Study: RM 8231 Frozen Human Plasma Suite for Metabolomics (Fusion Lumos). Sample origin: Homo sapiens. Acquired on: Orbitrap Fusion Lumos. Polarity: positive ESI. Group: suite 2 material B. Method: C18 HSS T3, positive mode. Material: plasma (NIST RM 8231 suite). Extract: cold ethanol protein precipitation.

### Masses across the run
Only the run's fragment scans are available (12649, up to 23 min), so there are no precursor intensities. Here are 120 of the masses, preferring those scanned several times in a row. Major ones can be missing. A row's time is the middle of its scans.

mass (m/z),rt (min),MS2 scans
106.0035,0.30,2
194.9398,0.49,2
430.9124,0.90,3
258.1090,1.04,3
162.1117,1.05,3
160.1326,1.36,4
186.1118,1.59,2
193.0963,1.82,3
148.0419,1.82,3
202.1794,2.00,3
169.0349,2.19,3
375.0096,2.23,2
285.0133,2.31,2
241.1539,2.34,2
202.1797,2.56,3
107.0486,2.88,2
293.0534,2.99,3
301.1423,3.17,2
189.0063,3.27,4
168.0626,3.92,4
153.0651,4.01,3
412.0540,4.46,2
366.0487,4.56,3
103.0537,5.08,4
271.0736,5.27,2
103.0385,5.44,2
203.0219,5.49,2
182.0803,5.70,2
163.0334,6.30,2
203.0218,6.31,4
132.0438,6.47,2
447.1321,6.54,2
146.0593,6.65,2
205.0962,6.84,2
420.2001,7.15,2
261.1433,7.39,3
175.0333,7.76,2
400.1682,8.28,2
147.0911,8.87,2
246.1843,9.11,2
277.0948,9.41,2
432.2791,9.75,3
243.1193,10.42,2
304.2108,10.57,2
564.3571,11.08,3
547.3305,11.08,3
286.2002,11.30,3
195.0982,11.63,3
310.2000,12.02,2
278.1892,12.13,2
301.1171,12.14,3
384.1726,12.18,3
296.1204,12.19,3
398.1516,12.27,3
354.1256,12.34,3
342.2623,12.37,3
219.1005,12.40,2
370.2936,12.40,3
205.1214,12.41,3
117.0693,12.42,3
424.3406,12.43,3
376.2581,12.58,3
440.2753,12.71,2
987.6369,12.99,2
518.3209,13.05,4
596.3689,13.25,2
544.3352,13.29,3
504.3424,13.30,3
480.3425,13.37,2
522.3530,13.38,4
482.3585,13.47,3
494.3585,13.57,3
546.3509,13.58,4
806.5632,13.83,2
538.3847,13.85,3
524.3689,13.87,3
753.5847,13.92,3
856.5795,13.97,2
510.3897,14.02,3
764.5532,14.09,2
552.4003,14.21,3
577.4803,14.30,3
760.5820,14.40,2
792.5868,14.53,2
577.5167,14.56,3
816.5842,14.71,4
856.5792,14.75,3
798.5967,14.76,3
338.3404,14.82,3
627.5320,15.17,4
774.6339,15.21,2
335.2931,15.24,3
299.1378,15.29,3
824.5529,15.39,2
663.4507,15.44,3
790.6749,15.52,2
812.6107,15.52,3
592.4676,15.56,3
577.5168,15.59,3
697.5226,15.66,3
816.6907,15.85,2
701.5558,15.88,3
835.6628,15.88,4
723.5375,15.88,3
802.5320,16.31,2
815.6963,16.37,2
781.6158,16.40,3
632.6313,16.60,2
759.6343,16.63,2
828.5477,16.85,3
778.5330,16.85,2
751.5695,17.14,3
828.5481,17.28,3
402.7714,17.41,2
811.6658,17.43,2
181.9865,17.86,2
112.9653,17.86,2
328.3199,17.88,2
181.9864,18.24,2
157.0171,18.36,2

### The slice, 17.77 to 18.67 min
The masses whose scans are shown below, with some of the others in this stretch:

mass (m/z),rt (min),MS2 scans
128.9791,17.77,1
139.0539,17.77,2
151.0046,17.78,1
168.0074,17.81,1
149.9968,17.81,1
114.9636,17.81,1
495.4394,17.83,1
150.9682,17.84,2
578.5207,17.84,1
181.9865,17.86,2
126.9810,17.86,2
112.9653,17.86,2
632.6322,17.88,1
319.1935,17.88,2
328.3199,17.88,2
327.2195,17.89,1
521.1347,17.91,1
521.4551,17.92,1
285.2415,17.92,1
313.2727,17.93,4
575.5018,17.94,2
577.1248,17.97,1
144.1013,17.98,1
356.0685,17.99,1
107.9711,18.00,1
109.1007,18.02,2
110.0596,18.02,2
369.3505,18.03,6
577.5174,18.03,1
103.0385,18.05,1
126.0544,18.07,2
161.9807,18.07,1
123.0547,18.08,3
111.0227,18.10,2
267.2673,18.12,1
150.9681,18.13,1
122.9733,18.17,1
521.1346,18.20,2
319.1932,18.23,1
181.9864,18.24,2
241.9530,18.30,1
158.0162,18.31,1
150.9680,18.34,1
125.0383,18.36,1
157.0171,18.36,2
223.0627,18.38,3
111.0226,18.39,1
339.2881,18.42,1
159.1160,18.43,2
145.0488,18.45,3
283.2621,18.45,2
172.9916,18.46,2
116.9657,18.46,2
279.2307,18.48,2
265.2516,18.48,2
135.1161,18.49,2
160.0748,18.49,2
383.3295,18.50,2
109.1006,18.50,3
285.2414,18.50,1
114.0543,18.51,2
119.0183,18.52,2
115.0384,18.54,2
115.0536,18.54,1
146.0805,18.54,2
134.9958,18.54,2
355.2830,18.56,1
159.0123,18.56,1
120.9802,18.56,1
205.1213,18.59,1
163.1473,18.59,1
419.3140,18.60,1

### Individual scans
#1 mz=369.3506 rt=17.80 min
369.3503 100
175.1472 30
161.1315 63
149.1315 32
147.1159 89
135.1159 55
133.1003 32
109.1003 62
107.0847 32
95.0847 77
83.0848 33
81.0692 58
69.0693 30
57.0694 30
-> Composition C27H45+; not identified further. Likely class: Steroids and steroid derivatives.
Fragment ions:
  57.0694 = C4H9+
  69.0693 = C5H9+
  81.0692 = C6H9+
  83.0848 = C6H11+
  95.0847 = C7H11+
  107.0847 = C8H11+
  109.1003 = C8H13+
  133.1003 = C10H13+
  135.1159 = C10H15+
  147.1159 = C11H15+
  149.1315 = C11H17+
  161.1315 = C12H17+
  175.1472 = C13H19+ (loss of C14H26)
  369.3503 = precursor

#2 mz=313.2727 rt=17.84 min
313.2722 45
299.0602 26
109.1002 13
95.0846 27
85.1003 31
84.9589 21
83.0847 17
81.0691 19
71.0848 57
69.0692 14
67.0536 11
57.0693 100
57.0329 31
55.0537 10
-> [M+H-H2O]+ of MG 16:0, C19H38O4.
Fragment ions:
  55.0537 = C4H7+
  57.0329 = C3H5O+
  57.0693 = C4H9+
  67.0536 = C5H7+
  69.0692 = C5H9+
  71.0848 = C5H11+
  81.0691 = C6H9+
  83.0847 = C6H11+
  85.1003 = C6H13+
  95.0846 = C7H11+
  109.1002 = C8H13+
  313.2722 = precursor

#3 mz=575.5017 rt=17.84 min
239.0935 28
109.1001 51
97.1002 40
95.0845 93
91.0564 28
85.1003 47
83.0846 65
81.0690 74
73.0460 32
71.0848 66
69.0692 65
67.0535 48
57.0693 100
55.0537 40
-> C37H67O4+; most likely C37H68O5 as [M+H-H2O]+. No structure assigned. Likely class: Glycerolipids.
Fragment ions:
  55.0537 = C4H7+
  57.0693 = C4H9+
  67.0535 = C5H7+
  69.0692 = C5H9+
  71.0848 = C5H11+
  81.0690 = C6H9+
  83.0846 = C6H11+
  85.1003 = C6H13+
  95.0845 = C7H11+
  97.1002 = C7H13+
  109.1001 = C8H13+

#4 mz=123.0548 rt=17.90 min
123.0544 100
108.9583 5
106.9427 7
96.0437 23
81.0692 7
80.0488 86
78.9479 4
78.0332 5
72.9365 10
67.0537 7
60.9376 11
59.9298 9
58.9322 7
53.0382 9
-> C6H6N2O, seen as [M+H]+; assigned to Nicotinamide, NC(=O)c1cccnc1. Likely class: Pyridines and derivatives.
Fragment ions:
  53.0382 = C4H5+ (loss of C2H2N2O)
  67.0537 = C5H7+ (loss of CN2O)
  78.0332 = C5H4N+ (loss of CH3NO)
  80.0488 = C5H6N+ (loss of HNCO)
  96.0437 = C5H6NO+ (loss of HCN)
  123.0544 = precursor
Structure candidates for C6H6N2O [M+H]+, most likely first:
  Nicotinamide, NC(=O)c1cccnc1, p=95%
  none of these, p=5%

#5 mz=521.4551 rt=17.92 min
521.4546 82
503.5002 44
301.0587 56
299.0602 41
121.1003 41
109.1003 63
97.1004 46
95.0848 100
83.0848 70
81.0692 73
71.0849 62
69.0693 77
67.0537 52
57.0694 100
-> C33H61O4+; most likely C33H62O5 as [M+H-H2O]+. No structure assigned. Likely class: Glycerolipids.
Fragment ions:
  57.0694 = C4H9+
  67.0537 = C5H7+
  69.0693 = C5H9+
  71.0849 = C5H11+
  81.0692 = C6H9+
  83.0848 = C6H11+
  95.0848 = C7H11+
  97.1004 = C7H13+
  109.1003 = C8H13+
  121.1003 = C9H13+
  521.4546 = precursor

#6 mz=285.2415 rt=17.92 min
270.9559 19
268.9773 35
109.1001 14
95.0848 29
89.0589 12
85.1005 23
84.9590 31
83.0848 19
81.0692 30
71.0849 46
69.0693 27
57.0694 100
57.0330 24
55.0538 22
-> Composition C17H33O3+; not identified further.
Fragment ions:
  55.0538 = C4H7+
  57.0330 = C3H5O+
  57.0694 = C4H9+
  69.0693 = C5H9+
  71.0849 = C5H11+
  81.0692 = C6H9+
  83.0848 = C6H11+
  85.1005 = C6H13+
  95.0848 = C7H11+ (loss of C10H22O3)
  109.1001 = C8H13+ (loss of C9H20O3)

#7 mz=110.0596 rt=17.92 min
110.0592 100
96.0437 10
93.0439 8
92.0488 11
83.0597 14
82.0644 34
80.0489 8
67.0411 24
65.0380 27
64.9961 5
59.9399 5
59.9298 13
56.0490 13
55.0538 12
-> Composition C6H8NO+; not identified further.
Fragment ions:
  55.0538 = C4H7+ (loss of C2HNO)
  56.0490 = C3H6N+ (loss of C3H2O)
  65.0380 = C5H5+ (loss of CH3NO)
  80.0489 = C5H6N+ (loss of CH2O)
  82.0644 = C5H8N+ (loss of CO)
  92.0488 = C6H6N+ (loss of H2O)
  96.0437 = C5H6NO+ (loss of CH2)
  110.0592 = precursor

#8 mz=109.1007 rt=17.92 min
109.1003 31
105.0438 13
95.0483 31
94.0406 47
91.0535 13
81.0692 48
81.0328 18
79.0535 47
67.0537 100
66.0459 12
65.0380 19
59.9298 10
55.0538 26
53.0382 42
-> Composition C8H13+; not identified further.
Fragment ions:
  53.0382 = C4H5+ (loss of C4H8)
  55.0538 = C4H7+ (loss of C4H6)
  65.0380 = C5H5+ (loss of C3H8)
  67.0537 = C5H7+ (loss of C3H6)
  79.0535 = C6H7+ (loss of C2H6)
  81.0692 = C6H9+ (loss of C2H4)
  109.1003 = precursor

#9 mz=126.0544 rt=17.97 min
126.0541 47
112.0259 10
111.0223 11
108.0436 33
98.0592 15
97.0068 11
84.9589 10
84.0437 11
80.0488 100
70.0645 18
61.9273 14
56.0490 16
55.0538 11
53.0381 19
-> C6H8NO2+; most likely C6H7NO2 as [M+H]+. No structure assigned.
Fragment ions:
  53.0381 = C4H5+ (loss of C2H3NO2)
  55.0538 = C4H7+ (loss of C2HNO2)
  56.0490 = C3H6N+ (loss of C3H2O2)
  70.0645 = C4H8N+ (loss of C2O2)
  80.0488 = C5H6N+ (loss of CH2O2)
  84.0437 = C4H6NO+ (loss of C2H2O)
  98.0592 = C5H8NO+ (loss of CO)
  108.0436 = C6H6NO+ (loss of H2O)
  126.0541 = precursor
Structure candidates for C6H7NO2 [M+H]+, most likely first:
  4-Aminocatechol, Nc1ccc(O)c(O)c1, p=8%
  4-iminocyclohexa-1,5-diene-1,3-diol, N=C1C=CC(O)=CC1O, p=4%
  3-aminobenzene-1,2-diol, Nc1cccc(O)c1O, p=3%
  none of these, p=85%

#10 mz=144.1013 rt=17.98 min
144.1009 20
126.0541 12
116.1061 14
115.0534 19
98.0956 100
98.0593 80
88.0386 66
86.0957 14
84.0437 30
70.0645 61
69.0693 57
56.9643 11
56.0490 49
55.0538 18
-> Composition C7H14NO2+; not identified further. May be an in-source fragment.
Fragment ions:
  55.0538 = C4H7+ (loss of C3H7NO2)
  56.0490 = C3H6N+ (loss of C4H8O2)
  69.0693 = C5H9+ (loss of C2H5NO2)
  70.0645 = C4H8N+ (loss of C3H6O2)
  84.0437 = C4H6NO+ (loss of C3H8O)
  86.0957 = C5H12N+ (loss of C2H2O2)
  88.0386 = C3H6NO2+ (loss of C4H8)
  98.0593 = C5H8NO+ (loss of C2H6O)
  98.0956 = C6H12N+ (loss of CH2O2)
  116.1061 = C6H14NO+ (loss of CO)
  144.1009 = precursor

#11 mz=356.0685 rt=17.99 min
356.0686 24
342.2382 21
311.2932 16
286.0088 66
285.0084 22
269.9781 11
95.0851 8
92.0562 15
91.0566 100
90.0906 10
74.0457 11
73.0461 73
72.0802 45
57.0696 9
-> Small ions: 95.0851 C7H11+, 90.0906 C4H12NO+, 72.0802 C4H10N+, 57.0696 C4H9+.

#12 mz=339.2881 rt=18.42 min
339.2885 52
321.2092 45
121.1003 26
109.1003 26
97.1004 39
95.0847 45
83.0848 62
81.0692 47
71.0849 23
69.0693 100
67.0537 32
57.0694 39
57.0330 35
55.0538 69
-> Lipid MG 18:1 (C21H40O4, [M+H-H2O]+), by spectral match. Double-bond position and branching are not determined. (monoacylglycerol).
Fragment ions:
  55.0538 = C4H7+
  57.0330 = C3H5O+
  57.0694 = C4H9+
  67.0537 = C5H7+
  69.0693 = C5H9+
  71.0849 = C5H11+
  81.0692 = C6H9+
  83.0848 = C6H11+
  95.0847 = C7H11+
  97.1004 = C7H13+
  109.1003 = C8H13+
  121.1003 = C9H13+
  339.2885 = precursor

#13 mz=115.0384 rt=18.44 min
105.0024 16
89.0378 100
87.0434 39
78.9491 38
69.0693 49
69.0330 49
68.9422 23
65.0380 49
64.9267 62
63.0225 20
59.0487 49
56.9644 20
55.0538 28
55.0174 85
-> Precursor loses CO to 87.0434, CH2O2 to 69.0330, C2H4O2 to 55.0174. Small ions: 87.0434 C4H7O2+, 69.0330 C4H5O+, 65.0380 C5H5+, 63.0225 C5H3+, 59.0487 C3H7O+, 55.0538 C4H7+, 55.0174 C3H3O+.

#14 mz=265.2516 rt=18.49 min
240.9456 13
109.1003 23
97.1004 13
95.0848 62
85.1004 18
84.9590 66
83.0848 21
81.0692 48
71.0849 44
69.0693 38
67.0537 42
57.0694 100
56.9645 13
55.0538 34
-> Composition C18H33O+; not identified further.
Fragment ions:
  55.0538 = C4H7+
  57.0694 = C4H9+
  67.0537 = C5H7+ (loss of C13H26O)
  69.0693 = C5H9+ (loss of C13H24O)
  71.0849 = C5H11+ (loss of C13H22O)
  81.0692 = C6H9+ (loss of C12H24O)
  83.0848 = C6H11+ (loss of C12H22O)
  85.1004 = C6H13+ (loss of C12H20O)
  95.0848 = C7H11+ (loss of C11H22O)
  97.1004 = C7H13+ (loss of C11H20O)
  109.1003 = C8H13+ (loss of C10H20O)

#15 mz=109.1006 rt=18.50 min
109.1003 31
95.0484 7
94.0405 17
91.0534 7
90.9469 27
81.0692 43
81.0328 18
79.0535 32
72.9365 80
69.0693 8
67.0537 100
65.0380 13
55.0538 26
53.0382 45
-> Composition C8H13+; not identified further. May be an in-source fragment.
Fragment ions:
  53.0382 = C4H5+ (loss of C4H8)
  55.0538 = C4H7+ (loss of C4H6)
  65.0380 = C5H5+ (loss of C3H8)
  67.0537 = C5H7+ (loss of C3H6)
  69.0693 = C5H9+ (loss of C3H4)
  79.0535 = C6H7+ (loss of C2H6)
  81.0692 = C6H9+ (loss of C2H4)
  109.1003 = precursor

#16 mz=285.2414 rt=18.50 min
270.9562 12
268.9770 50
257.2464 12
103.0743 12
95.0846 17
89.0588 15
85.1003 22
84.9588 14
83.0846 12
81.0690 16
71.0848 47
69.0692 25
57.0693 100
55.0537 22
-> Composition C17H33O3+; not identified further.
Fragment ions:
  55.0537 = C4H7+
  57.0693 = C4H9+
  69.0692 = C5H9+
  71.0848 = C5H11+
  81.0690 = C6H9+
  83.0846 = C6H11+
  85.1003 = C6H13+
  95.0846 = C7H11+ (loss of C10H22O3)
  103.0743 = C5H11O2+ (loss of C12H22O)
  257.2464 = C16H33O2+ (loss of CO)

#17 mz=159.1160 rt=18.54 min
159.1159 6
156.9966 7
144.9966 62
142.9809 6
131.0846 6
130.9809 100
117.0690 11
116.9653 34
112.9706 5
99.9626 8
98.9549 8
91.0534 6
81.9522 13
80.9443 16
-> Composition C12H15+; not identified further. May be an in-source fragment. Some main peaks are unassigned, so the spectrum may be mixed.

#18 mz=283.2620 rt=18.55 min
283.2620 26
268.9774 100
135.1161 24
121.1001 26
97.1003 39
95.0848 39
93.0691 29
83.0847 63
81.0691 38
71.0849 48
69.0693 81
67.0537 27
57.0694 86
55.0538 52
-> Composition C18H35O2+; not identified further. Likely class: Fatty Acyls.
Fragment ions:
  55.0538 = C4H7+
  57.0694 = C4H9+
  67.0537 = C5H7+
  69.0693 = C5H9+
  71.0849 = C5H11+
  81.0691 = C6H9+
  83.0847 = C6H11+
  93.0691 = C7H9+
  95.0848 = C7H11+ (loss of C11H24O2)
  97.1003 = C7H13+ (loss of C11H22O2)
  121.1001 = C9H13+
  135.1161 = C10H15+
  283.2620 = precursor

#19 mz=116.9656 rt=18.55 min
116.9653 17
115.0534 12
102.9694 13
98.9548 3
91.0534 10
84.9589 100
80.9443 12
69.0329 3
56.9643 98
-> Likely inorganic or metal-containing ion.

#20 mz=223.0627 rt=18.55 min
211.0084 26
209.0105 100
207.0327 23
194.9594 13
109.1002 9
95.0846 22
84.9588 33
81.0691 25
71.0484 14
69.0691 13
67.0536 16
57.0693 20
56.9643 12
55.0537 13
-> Small ions: 95.0846 C7H11+, 81.0691 C6H9+, 71.0484 C4H7O+, 69.0691 C5H9+, 67.0536 C5H7+, 57.0693 C4H9+, 55.0537 C4H7+.

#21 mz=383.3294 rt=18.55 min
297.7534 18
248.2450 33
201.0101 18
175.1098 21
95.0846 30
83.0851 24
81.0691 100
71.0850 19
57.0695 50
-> C27H43O+; most likely C27H42O as [M+H]+. No structure assigned.
Fragment ions:
  57.0695 = C4H9+
  71.0850 = C5H11+
  81.0691 = C6H9+
  83.0851 = C6H11+
  95.0846 = C7H11+
  175.1098 = C12H15O+
Structure candidates for C27H42O [M+H]+, most likely first:
  3,5-cholestadien-7-one, CC(C)CCCC(C)C1CCC2C3C(=O)C=C4C=CCCC4(C)C3CCC12C, p=39%
  CCCCCC1CCC(C2CCC(c3ccc(C(=O)C(C)C)cc3)CC2)CC1, p=3%
  none of these, p=58%

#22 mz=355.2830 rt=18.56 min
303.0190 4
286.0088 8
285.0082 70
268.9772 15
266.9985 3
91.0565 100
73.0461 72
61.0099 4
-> Likely siloxane background ion.

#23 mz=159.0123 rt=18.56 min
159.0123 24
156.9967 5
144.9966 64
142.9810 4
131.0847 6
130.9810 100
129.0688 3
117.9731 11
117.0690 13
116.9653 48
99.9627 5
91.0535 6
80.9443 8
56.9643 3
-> Likely inorganic or metal-containing ion. This scan alone may not settle the call.

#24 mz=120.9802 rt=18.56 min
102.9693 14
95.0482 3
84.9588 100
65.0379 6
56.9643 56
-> Probably not a sample metabolite as such: calcium adduct ion, CaCH5O4+.

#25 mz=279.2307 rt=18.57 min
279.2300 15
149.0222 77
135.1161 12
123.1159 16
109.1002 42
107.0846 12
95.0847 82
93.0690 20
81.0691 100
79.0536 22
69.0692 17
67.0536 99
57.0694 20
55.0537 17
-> A weak lead: FA 18:2;O, C18H32O3, [M+H-H2O]+.
Fragment ions:
  55.0537 = C4H7+
  57.0694 = C4H9+
  67.0536 = C5H7+
  69.0692 = C5H9+
  79.0536 = C6H7+
  81.0691 = C6H9+ (loss of C12H22O2)
  93.0690 = C7H9+ (loss of C11H22O2)
  95.0847 = C7H11+ (loss of C11H20O2)
  107.0846 = C8H11+ (loss of C10H20O2)
  109.1002 = C8H13+ (loss of C10H18O2)
  123.1159 = C9H15+ (loss of C9H16O2)
  135.1161 = C10H15+ (loss of C8H16O2)
  279.2300 = precursor

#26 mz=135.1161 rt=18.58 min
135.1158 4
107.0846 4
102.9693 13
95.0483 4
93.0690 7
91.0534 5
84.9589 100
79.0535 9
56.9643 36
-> Ion formula probably C10H15+. Another ion of the same compound would help confirm this. Some main peaks are unassigned, so the spectrum may be mixed.

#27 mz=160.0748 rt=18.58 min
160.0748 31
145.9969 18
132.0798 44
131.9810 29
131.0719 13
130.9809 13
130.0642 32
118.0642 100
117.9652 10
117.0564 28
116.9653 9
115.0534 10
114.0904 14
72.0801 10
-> [M+H]+ of C10H9NO; best candidate, uncertain: Indole-3-acetaldehyde, O=CCc1c[nH]c2ccccc12. Likely class: Indoles and derivatives.
Fragment ions:
  115.0534 = C9H7+ (loss of CH3NO)
  117.0564 = C8H7N+•
  118.0642 = C8H8N+ (loss of C2H2O)
  130.0642 = C9H8N+ (loss of CH2O)
  131.0719 = C9H9N+•
  132.0798 = C9H10N+ (loss of CO)
  160.0748 = precursor
Structure candidates for C10H9NO [M+H]+, most likely first:
  Indole-3-acetaldehyde, O=CCc1c[nH]c2ccccc12, p=53%
  none of these, p=47%

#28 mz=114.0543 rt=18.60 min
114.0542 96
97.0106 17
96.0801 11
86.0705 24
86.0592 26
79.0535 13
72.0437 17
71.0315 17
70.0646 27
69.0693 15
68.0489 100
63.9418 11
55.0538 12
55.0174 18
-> C5H8NO2+; most likely C5H7NO2 as [M+H]+. No structure assigned.
Fragment ions:
  55.0174 = C3H3O+ (loss of C2H5NO)
  55.0538 = C4H7+ (loss of CHNO2)
  68.0489 = C4H6N+ (loss of CH2O2)
  70.0646 = C4H8N+ (loss of CO2)
  72.0437 = C3H6NO+ (loss of C2H2O)
  86.0592 = C4H8NO+ (loss of CO)
  114.0542 = precursor

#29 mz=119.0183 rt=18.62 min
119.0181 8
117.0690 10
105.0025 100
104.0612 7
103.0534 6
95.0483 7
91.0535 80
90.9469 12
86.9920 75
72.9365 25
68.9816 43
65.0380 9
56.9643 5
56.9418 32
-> Probably not a sample metabolite as such: magnesium adduct ion, MgC2H7O4+.

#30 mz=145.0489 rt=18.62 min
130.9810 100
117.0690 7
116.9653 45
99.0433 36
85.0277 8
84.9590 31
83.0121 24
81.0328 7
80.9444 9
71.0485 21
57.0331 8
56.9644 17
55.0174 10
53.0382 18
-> Ion formula probably C6H9O4+. May be an in-source fragment. Some main peaks are unassigned, so the spectrum may be mixed.

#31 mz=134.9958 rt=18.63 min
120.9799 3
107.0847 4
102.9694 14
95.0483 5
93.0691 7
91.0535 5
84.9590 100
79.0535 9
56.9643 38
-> Probably not a sample metabolite as such: calcium adduct ion, CaC2H7O4+.

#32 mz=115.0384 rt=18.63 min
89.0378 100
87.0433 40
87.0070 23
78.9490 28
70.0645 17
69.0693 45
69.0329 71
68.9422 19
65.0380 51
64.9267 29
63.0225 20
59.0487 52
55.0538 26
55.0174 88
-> Precursor loses CO to 87.0433, C2H4 to 87.0070, CH2O2 to 69.0329, C2H4O2 to 55.0174. Small ions: 87.0433 C4H7O2+, 87.0070 C3H3O3+, 69.0329 C4H5O+, 65.0380 C5H5+, 63.0225 C5H3+, 59.0487 C3H7O+, 55.0538 C4H7+, 55.0174 C3H3O+.

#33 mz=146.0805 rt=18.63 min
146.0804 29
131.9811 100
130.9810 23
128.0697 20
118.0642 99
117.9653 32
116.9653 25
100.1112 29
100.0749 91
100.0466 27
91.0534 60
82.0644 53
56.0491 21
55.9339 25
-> Composition C6H12NO3+; not identified further. This scan alone may not settle the call. Some main peaks are unassigned, so the spectrum may be mixed.

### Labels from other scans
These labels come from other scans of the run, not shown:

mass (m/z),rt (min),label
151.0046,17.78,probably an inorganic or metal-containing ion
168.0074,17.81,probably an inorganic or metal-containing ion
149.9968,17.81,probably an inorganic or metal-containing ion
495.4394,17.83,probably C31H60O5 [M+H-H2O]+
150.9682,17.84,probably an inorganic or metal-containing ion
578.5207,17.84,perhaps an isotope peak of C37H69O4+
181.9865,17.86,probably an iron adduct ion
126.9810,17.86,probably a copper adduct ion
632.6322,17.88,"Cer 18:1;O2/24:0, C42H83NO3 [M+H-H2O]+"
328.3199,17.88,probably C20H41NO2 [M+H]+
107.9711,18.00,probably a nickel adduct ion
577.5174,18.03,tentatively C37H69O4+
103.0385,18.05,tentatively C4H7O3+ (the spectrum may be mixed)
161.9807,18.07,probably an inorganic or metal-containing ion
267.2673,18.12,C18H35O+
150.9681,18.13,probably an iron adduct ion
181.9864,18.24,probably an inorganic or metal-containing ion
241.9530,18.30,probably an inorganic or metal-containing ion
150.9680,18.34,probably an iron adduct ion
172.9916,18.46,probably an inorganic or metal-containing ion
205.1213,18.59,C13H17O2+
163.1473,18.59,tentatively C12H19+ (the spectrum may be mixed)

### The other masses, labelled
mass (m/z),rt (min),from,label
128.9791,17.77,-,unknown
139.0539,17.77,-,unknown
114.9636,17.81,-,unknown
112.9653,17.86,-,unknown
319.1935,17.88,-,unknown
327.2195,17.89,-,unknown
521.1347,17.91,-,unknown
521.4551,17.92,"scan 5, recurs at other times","probably C33H62O5 [M+H-H2O]+ (perhaps background, or a peak's tail)"
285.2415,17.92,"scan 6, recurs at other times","C17H33O3+ (perhaps background, or a peak's tail)"
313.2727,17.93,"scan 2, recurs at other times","MG 16:0, C19H38O4 [M+H-H2O]+ (perhaps background, or a peak's tail)"
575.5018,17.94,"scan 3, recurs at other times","probably C37H68O5 [M+H-H2O]+ (perhaps background, or a peak's tail)"
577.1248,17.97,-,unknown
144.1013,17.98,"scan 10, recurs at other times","C7H14NO2+ (perhaps background, or a peak's tail)"
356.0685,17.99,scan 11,unknown
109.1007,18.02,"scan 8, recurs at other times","C8H13+ (perhaps background, or a peak's tail)"
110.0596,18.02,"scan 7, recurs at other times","C6H8NO+ (perhaps background, or a peak's tail)"
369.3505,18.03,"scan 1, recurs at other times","C27H45+ (perhaps background, or a peak's tail)"
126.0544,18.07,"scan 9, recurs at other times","probably C6H7NO2 [M+H]+ (perhaps background, or a peak's tail)"
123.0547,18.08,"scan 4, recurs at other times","Nicotinamide, C6H6N2O [M+H]+ (perhaps background, or a peak's tail)"
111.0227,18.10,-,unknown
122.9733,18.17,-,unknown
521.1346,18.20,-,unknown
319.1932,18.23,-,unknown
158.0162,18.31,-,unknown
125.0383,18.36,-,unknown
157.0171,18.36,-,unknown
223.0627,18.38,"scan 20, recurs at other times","unknown (perhaps background, or a peak's tail)"
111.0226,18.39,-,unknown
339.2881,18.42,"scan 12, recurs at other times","putatively MG 18:1, C21H40O4 [M+H-H2O]+ (perhaps background, or a peak's tail)"
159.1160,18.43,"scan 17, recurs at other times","probably C12H15+ (the spectrum may be mixed) (perhaps background, or a peak's tail)"
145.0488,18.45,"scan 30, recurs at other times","tentatively C6H9O4+ (the spectrum may be mixed) (perhaps background, or a peak's tail)"
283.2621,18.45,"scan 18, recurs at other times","C18H35O2+ (perhaps background, or a peak's tail)"
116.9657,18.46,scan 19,probably an inorganic or metal-containing ion
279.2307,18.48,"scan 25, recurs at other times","tentatively FA 18:2;O, C18H32O3 [M+H-H2O]+ (perhaps background, or a peak's tail)"
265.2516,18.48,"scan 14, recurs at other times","C18H33O+ (perhaps background, or a peak's tail)"
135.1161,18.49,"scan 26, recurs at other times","tentatively C10H15+ (the spectrum may be mixed) (perhaps background, or a peak's tail)"
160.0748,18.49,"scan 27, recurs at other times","tentatively Indole-3-acetaldehyde, C10H9NO [M+H]+ (perhaps background, or a peak's tail)"
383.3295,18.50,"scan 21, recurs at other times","probably C27H42O [M+H]+ (perhaps background, or a peak's tail)"
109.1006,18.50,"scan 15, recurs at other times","C8H13+ (perhaps background, or a peak's tail)"
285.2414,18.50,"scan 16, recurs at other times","C17H33O3+ (perhaps background, or a peak's tail)"
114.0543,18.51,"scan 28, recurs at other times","probably C5H7NO2 [M+H]+ (perhaps background, or a peak's tail)"
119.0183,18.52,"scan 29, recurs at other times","probably a magnesium adduct ion (perhaps background, or a peak's tail)"
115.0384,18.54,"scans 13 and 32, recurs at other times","unknown (perhaps background, or a peak's tail)"
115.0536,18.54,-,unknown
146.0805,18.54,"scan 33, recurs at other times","probably C6H12NO3+ (the spectrum may be mixed) (perhaps background, or a peak's tail)"
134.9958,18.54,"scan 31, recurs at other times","probably a calcium adduct ion (perhaps background, or a peak's tail)"
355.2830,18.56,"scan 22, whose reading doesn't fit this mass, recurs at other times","unknown (perhaps background, or a peak's tail)"
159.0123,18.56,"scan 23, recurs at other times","probably an inorganic or metal-containing ion (perhaps background, or a peak's tail)"
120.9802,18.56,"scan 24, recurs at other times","probably a calcium adduct ion (perhaps background, or a peak's tail)"
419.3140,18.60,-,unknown